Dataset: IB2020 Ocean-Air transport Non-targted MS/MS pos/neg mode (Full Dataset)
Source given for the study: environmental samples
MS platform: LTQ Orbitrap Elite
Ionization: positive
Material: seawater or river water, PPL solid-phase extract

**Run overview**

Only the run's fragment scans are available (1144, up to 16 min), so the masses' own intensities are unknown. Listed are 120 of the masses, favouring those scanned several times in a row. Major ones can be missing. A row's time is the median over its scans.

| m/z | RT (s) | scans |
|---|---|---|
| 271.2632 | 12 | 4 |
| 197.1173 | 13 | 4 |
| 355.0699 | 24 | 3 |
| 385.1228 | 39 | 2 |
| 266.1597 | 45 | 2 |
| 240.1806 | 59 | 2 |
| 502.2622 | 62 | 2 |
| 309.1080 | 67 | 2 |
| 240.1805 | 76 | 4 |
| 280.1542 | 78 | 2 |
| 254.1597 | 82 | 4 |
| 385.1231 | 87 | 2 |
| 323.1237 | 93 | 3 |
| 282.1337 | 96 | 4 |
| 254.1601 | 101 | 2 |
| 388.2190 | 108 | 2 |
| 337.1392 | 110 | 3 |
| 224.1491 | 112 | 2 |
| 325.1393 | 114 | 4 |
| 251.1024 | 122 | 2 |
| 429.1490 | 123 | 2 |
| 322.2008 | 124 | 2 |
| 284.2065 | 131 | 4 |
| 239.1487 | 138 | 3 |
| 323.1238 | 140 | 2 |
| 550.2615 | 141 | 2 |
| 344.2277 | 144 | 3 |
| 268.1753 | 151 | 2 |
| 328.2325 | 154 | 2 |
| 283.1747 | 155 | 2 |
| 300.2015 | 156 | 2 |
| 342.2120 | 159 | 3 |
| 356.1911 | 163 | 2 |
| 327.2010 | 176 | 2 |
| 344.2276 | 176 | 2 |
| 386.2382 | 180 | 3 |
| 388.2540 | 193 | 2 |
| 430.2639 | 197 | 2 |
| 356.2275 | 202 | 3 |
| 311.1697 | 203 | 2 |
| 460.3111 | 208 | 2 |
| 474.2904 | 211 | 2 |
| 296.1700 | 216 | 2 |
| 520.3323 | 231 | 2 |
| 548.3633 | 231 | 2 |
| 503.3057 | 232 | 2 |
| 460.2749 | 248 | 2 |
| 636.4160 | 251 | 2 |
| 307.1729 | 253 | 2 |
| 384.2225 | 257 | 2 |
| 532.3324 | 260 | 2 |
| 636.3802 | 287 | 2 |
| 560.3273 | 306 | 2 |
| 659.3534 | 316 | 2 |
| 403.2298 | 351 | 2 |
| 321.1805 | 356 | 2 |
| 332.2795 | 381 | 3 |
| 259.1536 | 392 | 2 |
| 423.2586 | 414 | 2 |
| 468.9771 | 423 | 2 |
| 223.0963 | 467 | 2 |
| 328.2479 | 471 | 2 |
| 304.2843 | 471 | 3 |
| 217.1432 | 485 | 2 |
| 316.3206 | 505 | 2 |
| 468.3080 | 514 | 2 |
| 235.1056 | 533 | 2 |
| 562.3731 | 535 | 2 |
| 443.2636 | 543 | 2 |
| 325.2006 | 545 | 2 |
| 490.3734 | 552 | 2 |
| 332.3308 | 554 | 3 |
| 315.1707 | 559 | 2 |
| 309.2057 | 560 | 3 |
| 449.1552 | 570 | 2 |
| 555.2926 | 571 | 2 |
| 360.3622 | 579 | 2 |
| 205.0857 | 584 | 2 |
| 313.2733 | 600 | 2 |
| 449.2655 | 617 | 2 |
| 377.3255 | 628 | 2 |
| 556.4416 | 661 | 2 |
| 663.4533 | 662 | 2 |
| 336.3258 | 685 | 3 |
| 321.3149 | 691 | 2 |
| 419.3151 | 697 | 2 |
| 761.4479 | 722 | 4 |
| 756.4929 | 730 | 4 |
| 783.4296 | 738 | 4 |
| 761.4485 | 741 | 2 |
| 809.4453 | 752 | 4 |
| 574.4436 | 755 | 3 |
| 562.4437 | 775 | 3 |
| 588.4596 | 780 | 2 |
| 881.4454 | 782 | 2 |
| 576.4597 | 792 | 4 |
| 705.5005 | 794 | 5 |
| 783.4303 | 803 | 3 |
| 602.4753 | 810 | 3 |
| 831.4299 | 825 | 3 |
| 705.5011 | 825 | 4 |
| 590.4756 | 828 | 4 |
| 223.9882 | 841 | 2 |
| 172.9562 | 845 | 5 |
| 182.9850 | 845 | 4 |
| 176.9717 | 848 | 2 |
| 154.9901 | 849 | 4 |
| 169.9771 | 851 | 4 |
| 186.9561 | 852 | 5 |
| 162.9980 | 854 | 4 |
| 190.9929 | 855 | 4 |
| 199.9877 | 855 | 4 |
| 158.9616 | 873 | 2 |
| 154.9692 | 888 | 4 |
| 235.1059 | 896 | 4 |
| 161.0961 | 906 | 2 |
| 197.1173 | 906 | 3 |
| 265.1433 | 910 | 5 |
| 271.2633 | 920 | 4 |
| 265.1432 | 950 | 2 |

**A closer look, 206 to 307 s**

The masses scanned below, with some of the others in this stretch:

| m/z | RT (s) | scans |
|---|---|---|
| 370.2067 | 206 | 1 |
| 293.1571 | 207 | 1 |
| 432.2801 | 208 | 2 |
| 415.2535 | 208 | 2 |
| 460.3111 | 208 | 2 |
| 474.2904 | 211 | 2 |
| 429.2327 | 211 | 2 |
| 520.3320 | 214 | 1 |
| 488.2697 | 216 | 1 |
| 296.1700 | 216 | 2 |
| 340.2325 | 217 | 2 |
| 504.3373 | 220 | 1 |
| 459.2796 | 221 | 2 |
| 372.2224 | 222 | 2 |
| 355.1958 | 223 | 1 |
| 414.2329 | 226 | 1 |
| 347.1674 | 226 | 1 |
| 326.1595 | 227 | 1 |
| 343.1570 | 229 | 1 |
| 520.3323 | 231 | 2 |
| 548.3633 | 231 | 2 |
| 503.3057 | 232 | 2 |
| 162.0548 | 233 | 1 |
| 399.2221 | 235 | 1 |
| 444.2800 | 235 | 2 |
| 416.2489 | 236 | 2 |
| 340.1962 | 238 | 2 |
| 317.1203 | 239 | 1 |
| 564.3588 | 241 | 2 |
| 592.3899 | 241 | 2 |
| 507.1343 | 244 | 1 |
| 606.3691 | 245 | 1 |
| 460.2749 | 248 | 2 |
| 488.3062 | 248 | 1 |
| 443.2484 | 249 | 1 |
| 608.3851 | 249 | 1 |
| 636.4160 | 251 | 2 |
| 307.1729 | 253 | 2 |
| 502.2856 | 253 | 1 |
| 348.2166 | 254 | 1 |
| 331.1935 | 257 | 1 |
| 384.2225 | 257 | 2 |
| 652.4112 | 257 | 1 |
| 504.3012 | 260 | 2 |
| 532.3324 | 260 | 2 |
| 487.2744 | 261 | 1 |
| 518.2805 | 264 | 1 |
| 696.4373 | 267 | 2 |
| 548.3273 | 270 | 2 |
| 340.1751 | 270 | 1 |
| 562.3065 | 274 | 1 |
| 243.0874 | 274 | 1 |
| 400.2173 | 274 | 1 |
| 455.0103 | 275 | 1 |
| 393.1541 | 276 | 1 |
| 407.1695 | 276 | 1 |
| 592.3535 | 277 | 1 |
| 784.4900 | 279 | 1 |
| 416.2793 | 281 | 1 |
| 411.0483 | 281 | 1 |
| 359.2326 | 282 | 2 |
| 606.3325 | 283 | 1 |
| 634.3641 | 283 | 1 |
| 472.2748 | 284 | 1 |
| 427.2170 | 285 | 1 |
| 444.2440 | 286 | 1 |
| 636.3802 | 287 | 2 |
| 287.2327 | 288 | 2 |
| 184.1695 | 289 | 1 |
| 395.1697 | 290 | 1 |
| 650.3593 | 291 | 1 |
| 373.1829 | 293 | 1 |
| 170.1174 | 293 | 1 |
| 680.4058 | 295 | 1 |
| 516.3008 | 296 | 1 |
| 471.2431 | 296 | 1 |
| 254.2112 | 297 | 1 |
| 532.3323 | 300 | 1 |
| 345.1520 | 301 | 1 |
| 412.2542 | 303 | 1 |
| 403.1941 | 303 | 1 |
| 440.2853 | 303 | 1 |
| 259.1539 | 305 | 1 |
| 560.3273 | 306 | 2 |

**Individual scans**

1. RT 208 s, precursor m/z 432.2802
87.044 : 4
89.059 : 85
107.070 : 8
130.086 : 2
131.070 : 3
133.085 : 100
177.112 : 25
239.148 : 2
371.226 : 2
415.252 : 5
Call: Likely Nonaethylene glycol, OCCOCCOCCOCCOCCOCCOCCOCCOCCO (C18H38O10, [M+NH4]+).
Structure candidates for C18H38O10 [M+NH4]+, most likely first: 88% Nonaethylene glycol, OCCOCCOCCOCCOCCOCCOCCOCCOCCO | 12% other
Peak formulas, by exact mass: 415.252 C18H39O10+ (loss of NH3) | 177.112 C8H17O4+ | 133.085 C6H13O3+ | 107.070 C4H11O3+ | 89.059 C4H9O2+ | 87.044 C4H7O2+

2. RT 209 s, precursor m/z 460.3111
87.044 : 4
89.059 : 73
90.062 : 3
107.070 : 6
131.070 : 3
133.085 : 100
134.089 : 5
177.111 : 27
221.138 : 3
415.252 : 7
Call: Tentatively PEG-10EO, CCOCCOCCOCCOCCOCCOCCOCCOCCOCCO (C20H42O10, [M+NH4]+).
Structure candidates for C20H42O10 [M+NH4]+, most likely first: 55% PEG-10EO, CCOCCOCCOCCOCCOCCOCCOCCOCCOCCO | 45% other
Peak formulas, by exact mass: 415.252 C18H39O10+ (loss of C2H7N) | 177.111 C8H17O4+ | 133.085 C6H13O3+ | 107.070 C4H11O3+ | 89.059 C4H9O2+ | 87.044 C4H7O2+

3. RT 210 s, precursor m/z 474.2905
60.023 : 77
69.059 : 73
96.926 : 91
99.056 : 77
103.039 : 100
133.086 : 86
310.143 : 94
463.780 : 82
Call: The ion is C20H44NO11+. A better scan would help confirm this.

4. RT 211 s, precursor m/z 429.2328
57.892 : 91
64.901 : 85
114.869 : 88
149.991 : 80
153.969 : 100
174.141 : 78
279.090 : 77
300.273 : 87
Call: Tentative composition C18H37O11+. A better scan would help confirm this.

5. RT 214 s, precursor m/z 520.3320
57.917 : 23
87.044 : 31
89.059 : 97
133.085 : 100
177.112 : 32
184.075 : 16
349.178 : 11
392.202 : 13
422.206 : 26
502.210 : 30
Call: Likely undecaethylene glycol, OCCOCCOCCOCCOCCOCCOCCOCCOCCOCCOCCO (C22H46O12, [M+NH4]+).
Structure candidates for C22H46O12 [M+NH4]+, most likely first: 83% undecaethylene glycol, OCCOCCOCCOCCOCCOCCOCCOCCOCCOCCOCCO | 17% other
Peak formulas, by exact mass: 133.085 C6H13O3+ | 89.059 C4H9O2+ | 87.044 C4H7O2+

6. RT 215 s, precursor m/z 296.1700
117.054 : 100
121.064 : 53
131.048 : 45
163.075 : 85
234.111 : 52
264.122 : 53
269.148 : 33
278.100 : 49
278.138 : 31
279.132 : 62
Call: Small ions: 117.054 C5H9O3+.

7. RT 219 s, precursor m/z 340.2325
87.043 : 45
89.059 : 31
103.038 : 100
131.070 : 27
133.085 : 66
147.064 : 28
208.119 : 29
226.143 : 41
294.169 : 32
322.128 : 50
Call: Tentative composition C15H34NO7+.
Peak formulas, by exact mass: 226.143 C12H20NO3+ | 147.064 C6H11O4+ | 133.085 C6H13O3+ | 131.070 C6H11O3+ | 103.038 C4H7O3+ | 89.059 C4H9O2+ | 87.043 C4H7O2+

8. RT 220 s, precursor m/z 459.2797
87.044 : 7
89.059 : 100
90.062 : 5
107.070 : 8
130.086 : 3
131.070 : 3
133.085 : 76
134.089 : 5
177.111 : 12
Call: Likely decaethylene glycol, OCCOCCOCCOCCOCCOCCOCCOCCOCCOCCO (C20H42O11, [M+H]+). Likely class: Organooxygen compounds.
Structure candidates for C20H42O11 [M+H]+, most likely first: 72% decaethylene glycol, OCCOCCOCCOCCOCCOCCOCCOCCOCCOCCO | 28% other
Peak formulas, by exact mass: 177.111 C8H17O4+ | 133.085 C6H13O3+ | 107.070 C4H11O3+ | 89.059 C4H9O2+ | 87.044 C4H7O2+

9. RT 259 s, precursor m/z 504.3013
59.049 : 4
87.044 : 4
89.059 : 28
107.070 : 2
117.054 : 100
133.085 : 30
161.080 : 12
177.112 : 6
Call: Likely COC(=O)COCCOCCOCCOCCOCCOCCOCCOCCOCCO (C21H42O12, [M+NH4]+). Likely class: Carboxylic acids and derivatives.
Structure candidates for C21H42O12 [M+NH4]+, most likely first: 79% COC(=O)COCCOCCOCCOCCOCCOCCOCCOCCOCCO | 21% other
Peak formulas, by exact mass: 177.112 C8H17O4+ | 161.080 C7H13O4+ | 133.085 C6H13O3+ | 117.054 C5H9O3+ | 89.059 C4H9O2+ | 87.044 C4H7O2+ | 59.049 C3H7O+

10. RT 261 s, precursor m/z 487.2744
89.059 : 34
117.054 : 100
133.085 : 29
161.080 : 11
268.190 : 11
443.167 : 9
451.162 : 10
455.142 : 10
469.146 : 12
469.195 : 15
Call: Appears at about the same time as scan 9, and together they fit one molecule, C21H42O12, as [M+NH4]+ there and [M+H]+ here. So this ion is probably C21H43O12+.
Structure candidates for C21H42O12 [M+H]+, most likely first: 26% COC(=O)COCCOCCOCCOCCOCCOCCOCCOCCOCCO | 8% O=C(O)CCOCCOCCOCCOCCOCCOCCOCCOCCOCCO | 66% other
Peak formulas, by exact mass: 161.080 C7H13O4+ | 133.085 C6H13O3+ | 117.054 C5H9O3+ | 89.059 C4H9O2+

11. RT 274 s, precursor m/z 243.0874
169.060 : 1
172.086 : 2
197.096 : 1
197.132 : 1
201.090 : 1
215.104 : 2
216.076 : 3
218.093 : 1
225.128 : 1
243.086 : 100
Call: The ion is C12H11N4O2+. A better scan would help confirm this.

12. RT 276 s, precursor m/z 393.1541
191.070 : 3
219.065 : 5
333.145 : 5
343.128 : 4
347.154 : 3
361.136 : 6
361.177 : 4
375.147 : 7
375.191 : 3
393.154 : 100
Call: No confident match or formula.

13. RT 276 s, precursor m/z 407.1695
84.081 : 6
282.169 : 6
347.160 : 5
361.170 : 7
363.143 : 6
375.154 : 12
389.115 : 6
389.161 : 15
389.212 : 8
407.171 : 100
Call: Small ions: 84.081 C5H10N+.

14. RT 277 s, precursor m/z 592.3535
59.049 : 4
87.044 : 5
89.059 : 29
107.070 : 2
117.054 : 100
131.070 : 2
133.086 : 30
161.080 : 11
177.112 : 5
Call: Likely COC(=O)COCCOCCOCCOCCOCCOCCOCCOCCOCCOCCOCCO (C25H50O14, [M+NH4]+).
Structure candidates for C25H50O14 [M+NH4]+, most likely first: 74% COC(=O)COCCOCCOCCOCCOCCOCCOCCOCCOCCOCCOCCO | 26% other
Peak formulas, by exact mass: 177.112 C8H17O4+ | 161.080 C7H13O4+ | 133.086 C6H13O3+ | 117.054 C5H9O3+ | 89.059 C4H9O2+ | 87.044 C4H7O2+

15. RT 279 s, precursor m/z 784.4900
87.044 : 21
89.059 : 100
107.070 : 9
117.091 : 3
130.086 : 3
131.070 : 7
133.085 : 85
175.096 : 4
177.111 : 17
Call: Likely HO-PEG17-OH, OCCOCCOCCOCCOCCOCCOCCOCCOCCOCCOCCOCCOCCOCCOCCOCCOCCO (C34H70O18, [M+NH4]+).
Structure candidates for C34H70O18 [M+NH4]+, most likely first: 87% HO-PEG17-OH, OCCOCCOCCOCCOCCOCCOCCOCCOCCOCCOCCOCCOCCOCCOCCOCCOCCO | 13% other
Peak formulas, by exact mass: 177.111 C8H17O4+ | 133.085 C6H13O3+ | 131.070 C6H11O3+ | 107.070 C4H11O3+ | 89.059 C4H9O2+ | 87.044 C4H7O2+

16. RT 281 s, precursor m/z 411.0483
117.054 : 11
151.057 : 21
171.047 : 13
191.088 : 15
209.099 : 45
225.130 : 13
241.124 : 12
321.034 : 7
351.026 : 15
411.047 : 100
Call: Mass differences fit C2H4O2 to 351.026. Small ions: 117.054 C5H9O3+. Ranked ion formulas (unconfirmed): C16H20BrN4O2S+ 0.11.

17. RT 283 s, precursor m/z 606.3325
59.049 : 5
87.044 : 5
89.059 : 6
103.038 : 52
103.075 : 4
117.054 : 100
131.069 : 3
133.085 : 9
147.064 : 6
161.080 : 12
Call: Likely COC(=O)COCCOCCOCCOCCOCCOCCOCCOCCOCCOCCOCC(=O)O (C25H48O15, [M+NH4]+).
Structure candidates for C25H48O15 [M+NH4]+, most likely first: 71% COC(=O)COCCOCCOCCOCCOCCOCCOCCOCCOCCOCCOCC(=O)O | 29% other
Peak formulas, by exact mass: 161.080 C7H13O4+ | 147.064 C6H11O4+ | 133.085 C6H13O3+ | 117.054 C5H9O3+ | 103.075 C5H11O2+ | 103.038 C4H7O3+ | 89.059 C4H9O2+ | 87.044 C4H7O2+ | 59.049 C3H7O+

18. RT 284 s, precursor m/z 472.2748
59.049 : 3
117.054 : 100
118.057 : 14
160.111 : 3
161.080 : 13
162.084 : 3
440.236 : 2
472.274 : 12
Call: Likely formula C20H38O11 ([M+NH4]+, ion C20H42NO11+).
Structure candidates for C20H38O11 [M+NH4]+, most likely first: 10% CCOC(=O)CCOCCOCCOCCOCCOCCOCCOCC(=O)OC | 5% COC(=O)COCCOCCOCCOCCOCCOCCOCCOCC(C)=O (in silico) | 3% COC(=O)CCCOCCOCCOCCOCCOCCOCCOCC(=O)OC (in silico) | 82% other
Peak formulas, by exact mass: 472.274 C20H42NO11+ (precursor) | 161.080 C7H13O4+ | 117.054 C5H9O3+

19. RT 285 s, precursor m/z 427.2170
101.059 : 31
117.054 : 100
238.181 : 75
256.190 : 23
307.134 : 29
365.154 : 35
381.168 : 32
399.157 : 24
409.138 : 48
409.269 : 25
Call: Tentative composition C18H35O11+. A better scan would help confirm this.

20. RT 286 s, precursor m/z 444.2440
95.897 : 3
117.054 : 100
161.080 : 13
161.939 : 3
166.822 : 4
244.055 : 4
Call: Likely formula C18H34O11 ([M+NH4]+, ion C18H38NO11+). Likely class: Carboxylic acids and derivatives. A better scan would help confirm this.
Structure candidates for C18H34O11 [M+NH4]+, most likely first: 28% COC(=O)COCCOCCOCCOCCOCCOCCOCC(=O)OC | 13% O=C(O)CCOCCOCCOCCOCCOCCOCCOCCC(=O)O | 59% other
Peak formulas, by exact mass: 161.080 C7H13O4+ | 117.054 C5H9O3+

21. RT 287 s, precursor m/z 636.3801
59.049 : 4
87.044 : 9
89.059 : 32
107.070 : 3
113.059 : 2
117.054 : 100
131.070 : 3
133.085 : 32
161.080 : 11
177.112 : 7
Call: Likely COC(=O)COCCOCCOCCOCCOCCOCCOCCOCCOCCOCCOCCOCCO (C27H54O15, [M+NH4]+).
Structure candidates for C27H54O15 [M+NH4]+, most likely first: 74% COC(=O)COCCOCCOCCOCCOCCOCCOCCOCCOCCOCCOCCOCCO | 6% O=C(O)CCOCCOCCOCCOCCOCCOCCOCCOCCOCCOCCOCCOCCO | 20% other
Peak formulas, by exact mass: 177.112 C8H17O4+ | 161.080 C7H13O4+ | 133.085 C6H13O3+ | 117.054 C5H9O3+ | 89.059 C4H9O2+ | 87.044 C4H7O2+

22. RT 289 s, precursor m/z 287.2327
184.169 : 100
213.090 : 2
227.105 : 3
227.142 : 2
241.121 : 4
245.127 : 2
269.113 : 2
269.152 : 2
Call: Tentative composition C15H31N2O3+. Likely class: Carboxylic acids and derivatives.
Structure candidates for C15H30N2O3 [M+H]+, most likely first: 49% carboxymethyl-dimethyl-[3-(octanoylamino)propyl]azanium, CCCCCCCC(=O)NCCC[N+](C)(C)CC(=O)[O-] | 51% other
Peak formulas, by exact mass: 184.169 C11H22NO+

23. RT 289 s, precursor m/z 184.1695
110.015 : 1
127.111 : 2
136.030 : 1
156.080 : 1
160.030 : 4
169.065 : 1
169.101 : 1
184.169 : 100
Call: Tentative composition C11H22NO+.

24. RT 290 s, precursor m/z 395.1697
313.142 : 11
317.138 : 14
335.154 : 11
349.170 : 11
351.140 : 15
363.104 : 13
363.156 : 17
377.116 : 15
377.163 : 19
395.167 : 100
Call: Likely formula C20H26O8 ([M+H]+, ion C20H27O8+).

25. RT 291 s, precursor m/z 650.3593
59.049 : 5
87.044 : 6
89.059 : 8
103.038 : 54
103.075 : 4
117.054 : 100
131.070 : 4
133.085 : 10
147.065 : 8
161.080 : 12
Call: Likely COC(=O)COCCOCCOCCOCCOCCOCCOCCOCCOCCOCCOCCOCC(=O)O (C27H52O16, [M+NH4]+).
Structure candidates for C27H52O16 [M+NH4]+, most likely first: 71% COC(=O)COCCOCCOCCOCCOCCOCCOCCOCCOCCOCCOCCOCC(=O)O | 29% other
Peak formulas, by exact mass: 161.080 C7H13O4+ | 147.065 C6H11O4+ | 133.085 C6H13O3+ | 131.070 C6H11O3+ | 117.054 C5H9O3+ | 103.075 C5H11O2+ | 103.038 C4H7O3+ | 89.059 C4H9O2+ | 87.044 C4H7O2+ | 59.049 C3H7O+

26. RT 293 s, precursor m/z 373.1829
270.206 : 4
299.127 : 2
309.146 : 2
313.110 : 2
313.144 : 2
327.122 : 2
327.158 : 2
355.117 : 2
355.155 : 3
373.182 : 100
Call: Likely calcium adduct ion: CaC16H33N2O3S+.

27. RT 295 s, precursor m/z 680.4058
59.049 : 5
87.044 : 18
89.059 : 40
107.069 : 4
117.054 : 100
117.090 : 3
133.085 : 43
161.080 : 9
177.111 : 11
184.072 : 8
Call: Tentatively COC(=O)COCCOCCOCCOCCOCCOCCOCCOCCOCCOCCOCCOCCOCCO (C29H58O16, [M+NH4]+).
Structure candidates for C29H58O16 [M+NH4]+, most likely first: 68% COC(=O)COCCOCCOCCOCCOCCOCCOCCOCCOCCOCCOCCOCCOCCO | 3% O=C(O)CCOCCOCCOCCOCCOCCOCCOCCOCCOCCOCCOCCOCCOCCO | 29% other
Peak formulas, by exact mass: 177.111 C8H17O4+ | 161.080 C7H13O4+ | 133.085 C6H13O3+ | 117.054 C5H9O3+ | 107.069 C4H11O3+ | 89.059 C4H9O2+ | 87.044 C4H7O2+ | 59.049 C3H7O+

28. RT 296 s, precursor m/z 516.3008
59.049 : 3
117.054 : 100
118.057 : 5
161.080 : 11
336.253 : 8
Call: Likely formula C22H42O12 ([M+NH4]+, ion C22H46NO12+).
Structure candidates for C22H42O12 [M+NH4]+, most likely first: 46% CCOC(=O)CCOCCOCCOCCOCCOCCOCCOCCOCC(=O)OC | 54% other
Peak formulas, by exact mass: 161.080 C7H13O4+ | 117.054 C5H9O3+

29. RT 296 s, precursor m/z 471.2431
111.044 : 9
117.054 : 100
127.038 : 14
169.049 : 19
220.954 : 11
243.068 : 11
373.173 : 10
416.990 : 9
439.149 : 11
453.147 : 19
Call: Likely formula C20H38O12 ([M+H]+, ion C20H39O12+).
Structure candidates for C20H38O12 [M+H]+, most likely first: 20% O=C(O)CCOCCOCCOCCOCCOCCOCCOCCOCCC(=O)O | 8% COC(=O)COCCOCCOCCOCCOCCOCCOCCOCC(=O)OC | 72% other
Peak formulas, by exact mass: 169.049 C8H9O4+ | 127.038 C6H7O3+ | 117.054 C5H9O3+ | 111.044 C6H7O2+

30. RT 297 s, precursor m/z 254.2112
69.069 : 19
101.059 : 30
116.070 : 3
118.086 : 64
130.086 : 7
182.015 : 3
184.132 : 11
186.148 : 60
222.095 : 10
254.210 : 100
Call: Tentative composition C15H28NO2+.
Peak formulas, by exact mass: 254.210 C15H28NO2+ (precursor) | 186.148 C10H20NO2+ (loss of C5H8) | 184.132 C10H18NO2+ (loss of C5H10) | 130.086 C6H12NO2+ | 118.086 C5H12NO2+ | 116.070 C5H10NO2+ | 101.059 C5H9O2+ | 69.069 C5H9+

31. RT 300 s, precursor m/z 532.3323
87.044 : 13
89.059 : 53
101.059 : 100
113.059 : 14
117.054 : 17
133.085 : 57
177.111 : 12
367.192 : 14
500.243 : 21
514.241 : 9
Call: Tentatively CCOC(=O)CCOCCOCCOCCOCCOCCOCCOCCOCCOCCO (C23H46O12, [M+NH4]+).
Structure candidates for C23H46O12 [M+NH4]+, most likely first: 61% CCOC(=O)CCOCCOCCOCCOCCOCCOCCOCCOCCOCCO | 3% OCCOCCOCCOCCOCCOCCOCCOCCOCCOCCOCC1CO1 | 36% other
Peak formulas, by exact mass: 177.111 C8H17O4+ | 133.085 C6H13O3+ | 117.054 C5H9O3+ | 113.059 C6H9O2+ | 101.059 C5H9O2+ | 89.059 C4H9O2+ | 87.044 C4H7O2+

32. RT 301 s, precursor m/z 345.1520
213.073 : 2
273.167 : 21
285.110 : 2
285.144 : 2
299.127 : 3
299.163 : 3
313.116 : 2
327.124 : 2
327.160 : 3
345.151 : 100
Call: Tentative composition C14H26NaO8+. A better scan would help confirm this.
Peak formulas, by exact mass: 345.151 C14H26NaO8+ (precursor) | 273.167 C12H26NaO5+ (loss of C2O3)

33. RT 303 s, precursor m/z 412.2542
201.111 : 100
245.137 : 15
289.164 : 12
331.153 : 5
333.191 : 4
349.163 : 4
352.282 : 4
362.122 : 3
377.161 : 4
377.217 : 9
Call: Tentative composition C18H38NO9+. The call may need more than this one scan.
Peak formulas, by exact mass: 201.111 C10H17O4+

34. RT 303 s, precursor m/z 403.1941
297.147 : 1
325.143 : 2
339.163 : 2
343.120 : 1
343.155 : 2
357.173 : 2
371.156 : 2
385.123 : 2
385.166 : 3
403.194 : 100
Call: Likely iron adduct ion: FeC17H37N3O2S+.

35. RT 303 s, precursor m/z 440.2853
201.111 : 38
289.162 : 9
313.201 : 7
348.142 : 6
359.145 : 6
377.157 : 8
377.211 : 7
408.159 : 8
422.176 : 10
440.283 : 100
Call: Tentative composition C20H42NO9+. A better scan would help confirm this.

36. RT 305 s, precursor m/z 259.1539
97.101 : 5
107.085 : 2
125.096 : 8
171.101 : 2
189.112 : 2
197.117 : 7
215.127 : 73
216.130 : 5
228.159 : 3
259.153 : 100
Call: [M+H]+ of C13H22O5; a weak lead is 1,4,7-trioxacyclohexadecane-8,16-dione, O=C1CCCCCCCC(=O)OCCOCCO1 or something close to it.
Structure candidates, most likely first: 35% 1,4,7-trioxacyclohexadecane-8,16-dione, O=C1CCCCCCCC(=O)OCCOCCO1 as [M+H]+ | 5% 9-[2-(2-hydroxyethoxy)ethoxy]-9-oxononanoic acid, O=C(O)CCCCCCCC(=O)OCCOCCO as [M+H-H2O]+ | 4% bis(2-hydroxyethyl) nonanedioate, O=C(CCCCCCCC(=O)OCCO)OCCO as [M+H-H2O]+ | 56% other
Peak formulas, by exact mass: 259.153 C13H23O5+ (precursor) | 215.127 C11H19O4+ (loss of C2H4O) | 197.117 C11H17O3+ (loss of C2H6O2) | 125.096 C8H13O+ | 97.101 C7H13+

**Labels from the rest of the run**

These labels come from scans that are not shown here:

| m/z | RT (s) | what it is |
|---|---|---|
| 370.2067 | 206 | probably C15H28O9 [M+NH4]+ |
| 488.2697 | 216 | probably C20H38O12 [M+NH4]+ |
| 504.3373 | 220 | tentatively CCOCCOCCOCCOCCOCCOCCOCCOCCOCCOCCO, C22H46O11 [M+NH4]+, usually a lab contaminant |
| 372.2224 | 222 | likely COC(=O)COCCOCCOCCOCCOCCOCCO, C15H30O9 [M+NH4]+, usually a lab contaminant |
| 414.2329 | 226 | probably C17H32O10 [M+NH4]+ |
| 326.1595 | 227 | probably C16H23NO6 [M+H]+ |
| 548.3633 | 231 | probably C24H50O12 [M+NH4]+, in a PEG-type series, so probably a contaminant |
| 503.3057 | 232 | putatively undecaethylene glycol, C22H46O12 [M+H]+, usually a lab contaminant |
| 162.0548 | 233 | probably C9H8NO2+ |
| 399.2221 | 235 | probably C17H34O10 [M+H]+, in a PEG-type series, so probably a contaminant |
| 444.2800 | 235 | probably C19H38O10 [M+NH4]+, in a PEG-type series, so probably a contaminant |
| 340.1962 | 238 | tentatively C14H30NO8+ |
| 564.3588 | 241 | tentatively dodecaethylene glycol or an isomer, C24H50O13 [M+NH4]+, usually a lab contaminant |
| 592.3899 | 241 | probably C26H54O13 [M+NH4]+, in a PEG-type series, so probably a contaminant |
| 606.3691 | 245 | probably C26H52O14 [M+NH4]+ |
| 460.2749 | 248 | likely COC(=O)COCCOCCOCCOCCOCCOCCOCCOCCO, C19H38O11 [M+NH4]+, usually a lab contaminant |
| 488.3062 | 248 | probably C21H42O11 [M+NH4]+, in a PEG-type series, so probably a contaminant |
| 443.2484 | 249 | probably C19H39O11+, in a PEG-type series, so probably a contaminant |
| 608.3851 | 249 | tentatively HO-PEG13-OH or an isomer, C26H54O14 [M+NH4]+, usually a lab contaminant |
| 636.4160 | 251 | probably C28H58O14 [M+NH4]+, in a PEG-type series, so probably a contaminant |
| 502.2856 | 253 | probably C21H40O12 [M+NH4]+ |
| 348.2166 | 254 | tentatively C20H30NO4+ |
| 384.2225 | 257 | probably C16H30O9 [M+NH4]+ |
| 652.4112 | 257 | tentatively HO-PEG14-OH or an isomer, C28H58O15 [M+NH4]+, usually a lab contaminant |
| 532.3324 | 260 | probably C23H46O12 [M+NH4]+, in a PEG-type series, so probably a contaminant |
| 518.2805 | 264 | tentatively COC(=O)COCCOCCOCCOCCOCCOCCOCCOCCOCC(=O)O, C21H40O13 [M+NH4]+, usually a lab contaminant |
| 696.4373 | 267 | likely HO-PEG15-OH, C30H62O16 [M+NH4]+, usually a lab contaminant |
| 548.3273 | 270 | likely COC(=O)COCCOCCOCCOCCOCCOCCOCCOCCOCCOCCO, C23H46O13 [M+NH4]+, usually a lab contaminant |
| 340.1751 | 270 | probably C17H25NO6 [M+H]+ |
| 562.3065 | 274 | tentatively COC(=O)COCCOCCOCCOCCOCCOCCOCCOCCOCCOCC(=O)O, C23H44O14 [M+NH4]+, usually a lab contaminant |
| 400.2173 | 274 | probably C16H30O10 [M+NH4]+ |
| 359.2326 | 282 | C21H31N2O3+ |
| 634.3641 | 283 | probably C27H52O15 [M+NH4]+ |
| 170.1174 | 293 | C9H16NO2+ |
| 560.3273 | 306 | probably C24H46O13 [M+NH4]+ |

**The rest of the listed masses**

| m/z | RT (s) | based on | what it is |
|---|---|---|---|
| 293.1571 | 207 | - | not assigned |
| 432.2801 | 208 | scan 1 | likely Nonaethylene glycol, C18H38O10 [M+NH4]+, usually a lab contaminant |
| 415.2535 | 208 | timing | probably [M+H]+ of the molecule that gives 432.2801 (likely Nonaethylene glycol), usually a lab contaminant |
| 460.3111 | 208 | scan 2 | tentatively PEG-10EO, C20H42O10 [M+NH4]+, usually a lab contaminant |
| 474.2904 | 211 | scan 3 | probably C20H44NO11+, in a PEG-type series, so probably a contaminant |
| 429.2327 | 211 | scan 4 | tentatively C18H37O11+ |
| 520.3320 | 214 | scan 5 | likely undecaethylene glycol, C22H46O12 [M+NH4]+, usually a lab contaminant |
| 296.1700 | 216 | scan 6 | not assigned |
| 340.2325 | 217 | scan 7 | tentatively C15H34NO7+ |
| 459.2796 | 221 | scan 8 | likely decaethylene glycol, C20H42O11 [M+H]+, usually a lab contaminant |
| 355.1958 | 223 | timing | probably [M+H]+ of the molecule that gives 372.2224 (likely COC(=O)COCCOCCOCCOCCOCCOCCO), usually a lab contaminant |
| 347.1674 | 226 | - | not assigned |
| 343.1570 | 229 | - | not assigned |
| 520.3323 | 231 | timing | probably [M+NH4]+ of the molecule that gives 503.3057 (putatively undecaethylene glycol), usually a lab contaminant |
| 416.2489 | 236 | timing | probably [M+NH4]+ of the molecule that gives 399.2221 (C17H34O10), in a PEG-type series, so probably a contaminant |
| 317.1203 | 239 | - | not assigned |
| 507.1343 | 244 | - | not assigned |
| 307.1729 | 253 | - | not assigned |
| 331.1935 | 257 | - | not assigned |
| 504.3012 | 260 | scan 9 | likely COC(=O)COCCOCCOCCOCCOCCOCCOCCOCCOCCO, C21H42O12 [M+NH4]+, usually a lab contaminant |
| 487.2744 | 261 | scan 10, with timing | probably [M+H]+ of the molecule that gives 504.3012 (likely COC(=O)COCCOCCOCCOCCOCCOCCOCCOCCOCCO), usually a lab contaminant |
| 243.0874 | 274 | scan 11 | probably C12H11N4O2+ |
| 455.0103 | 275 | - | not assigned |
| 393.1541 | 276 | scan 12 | not assigned |
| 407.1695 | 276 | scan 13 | not assigned |
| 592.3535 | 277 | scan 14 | likely COC(=O)COCCOCCOCCOCCOCCOCCOCCOCCOCCOCCOCCO, C25H50O14 [M+NH4]+, usually a lab contaminant |
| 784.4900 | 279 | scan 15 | likely HO-PEG17-OH, C34H70O18 [M+NH4]+, usually a lab contaminant |
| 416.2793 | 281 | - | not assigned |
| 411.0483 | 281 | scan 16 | not assigned |
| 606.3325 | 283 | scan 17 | likely COC(=O)COCCOCCOCCOCCOCCOCCOCCOCCOCCOCCOCC(=O)O, C25H48O15 [M+NH4]+, usually a lab contaminant |
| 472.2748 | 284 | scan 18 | probably C20H38O11 [M+NH4]+ |
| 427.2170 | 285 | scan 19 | tentatively C18H35O11+ |
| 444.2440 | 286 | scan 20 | probably C18H34O11 [M+NH4]+ |
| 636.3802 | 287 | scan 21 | likely COC(=O)COCCOCCOCCOCCOCCOCCOCCOCCOCCOCCOCCOCCO, C27H54O15 [M+NH4]+, usually a lab contaminant |
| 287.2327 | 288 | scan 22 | tentatively C15H31N2O3+ |
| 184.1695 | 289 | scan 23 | tentatively C11H22NO+ |
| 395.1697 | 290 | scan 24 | probably C20H26O8 [M+H]+ |
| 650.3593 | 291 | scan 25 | likely COC(=O)COCCOCCOCCOCCOCCOCCOCCOCCOCCOCCOCCOCC(=O)O, C27H52O16 [M+NH4]+, usually a lab contaminant |
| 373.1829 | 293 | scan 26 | probably a calcium adduct ion |
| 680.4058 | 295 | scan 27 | tentatively COC(=O)COCCOCCOCCOCCOCCOCCOCCOCCOCCOCCOCCOCCOCCO, C29H58O16 [M+NH4]+, usually a lab contaminant |
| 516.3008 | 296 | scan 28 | probably C22H42O12 [M+NH4]+ |
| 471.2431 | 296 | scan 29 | probably C20H38O12 [M+H]+ |
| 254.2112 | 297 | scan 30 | tentatively C15H28NO2+ |
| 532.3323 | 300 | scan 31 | tentatively CCOC(=O)CCOCCOCCOCCOCCOCCOCCOCCOCCOCCO, C23H46O12 [M+NH4]+, usually a lab contaminant |
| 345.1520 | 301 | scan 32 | tentatively C14H26NaO8+ |
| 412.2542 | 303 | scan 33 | tentatively C18H38NO9+ |
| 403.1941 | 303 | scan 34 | probably an iron adduct ion |
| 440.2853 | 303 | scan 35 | tentatively C20H42NO9+ |
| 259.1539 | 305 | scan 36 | tentatively 1,4,7-trioxacyclohexadecane-8,16-dione or an isomer, C13H22O5 [M+H]+, usually a lab contaminant |

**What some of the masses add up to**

- At 208 s, 2 masses probably come from one molecule, likely Nonaethylene glycol (C18H38O10), usually a lab contaminant: 432.2801 [M+NH4]+ and 415.2535 [M+H]+.
- At 222 s, 2 masses probably come from one molecule, likely COC(=O)COCCOCCOCCOCCOCCOCCO (C15H30O9), usually a lab contaminant: 372.2224 [M+NH4]+ and 355.1958 [M+H]+.
- At 232 s, 2 masses probably come from one molecule, putatively undecaethylene glycol (C22H46O12), usually a lab contaminant: 503.3057 [M+H]+ and 520.3323 [M+NH4]+.
- At 235 s, 2 masses probably come from one molecule, C17H34O10, in a PEG-type series, so probably a contaminant: 399.2221 [M+H]+ and 416.2489 [M+NH4]+.
- At 260 s, 2 masses probably come from one molecule, likely COC(=O)COCCOCCOCCOCCOCCOCCOCCOCCOCCO (C21H42O12), usually a lab contaminant: 504.3012 [M+NH4]+ and 487.2744 [M+H]+.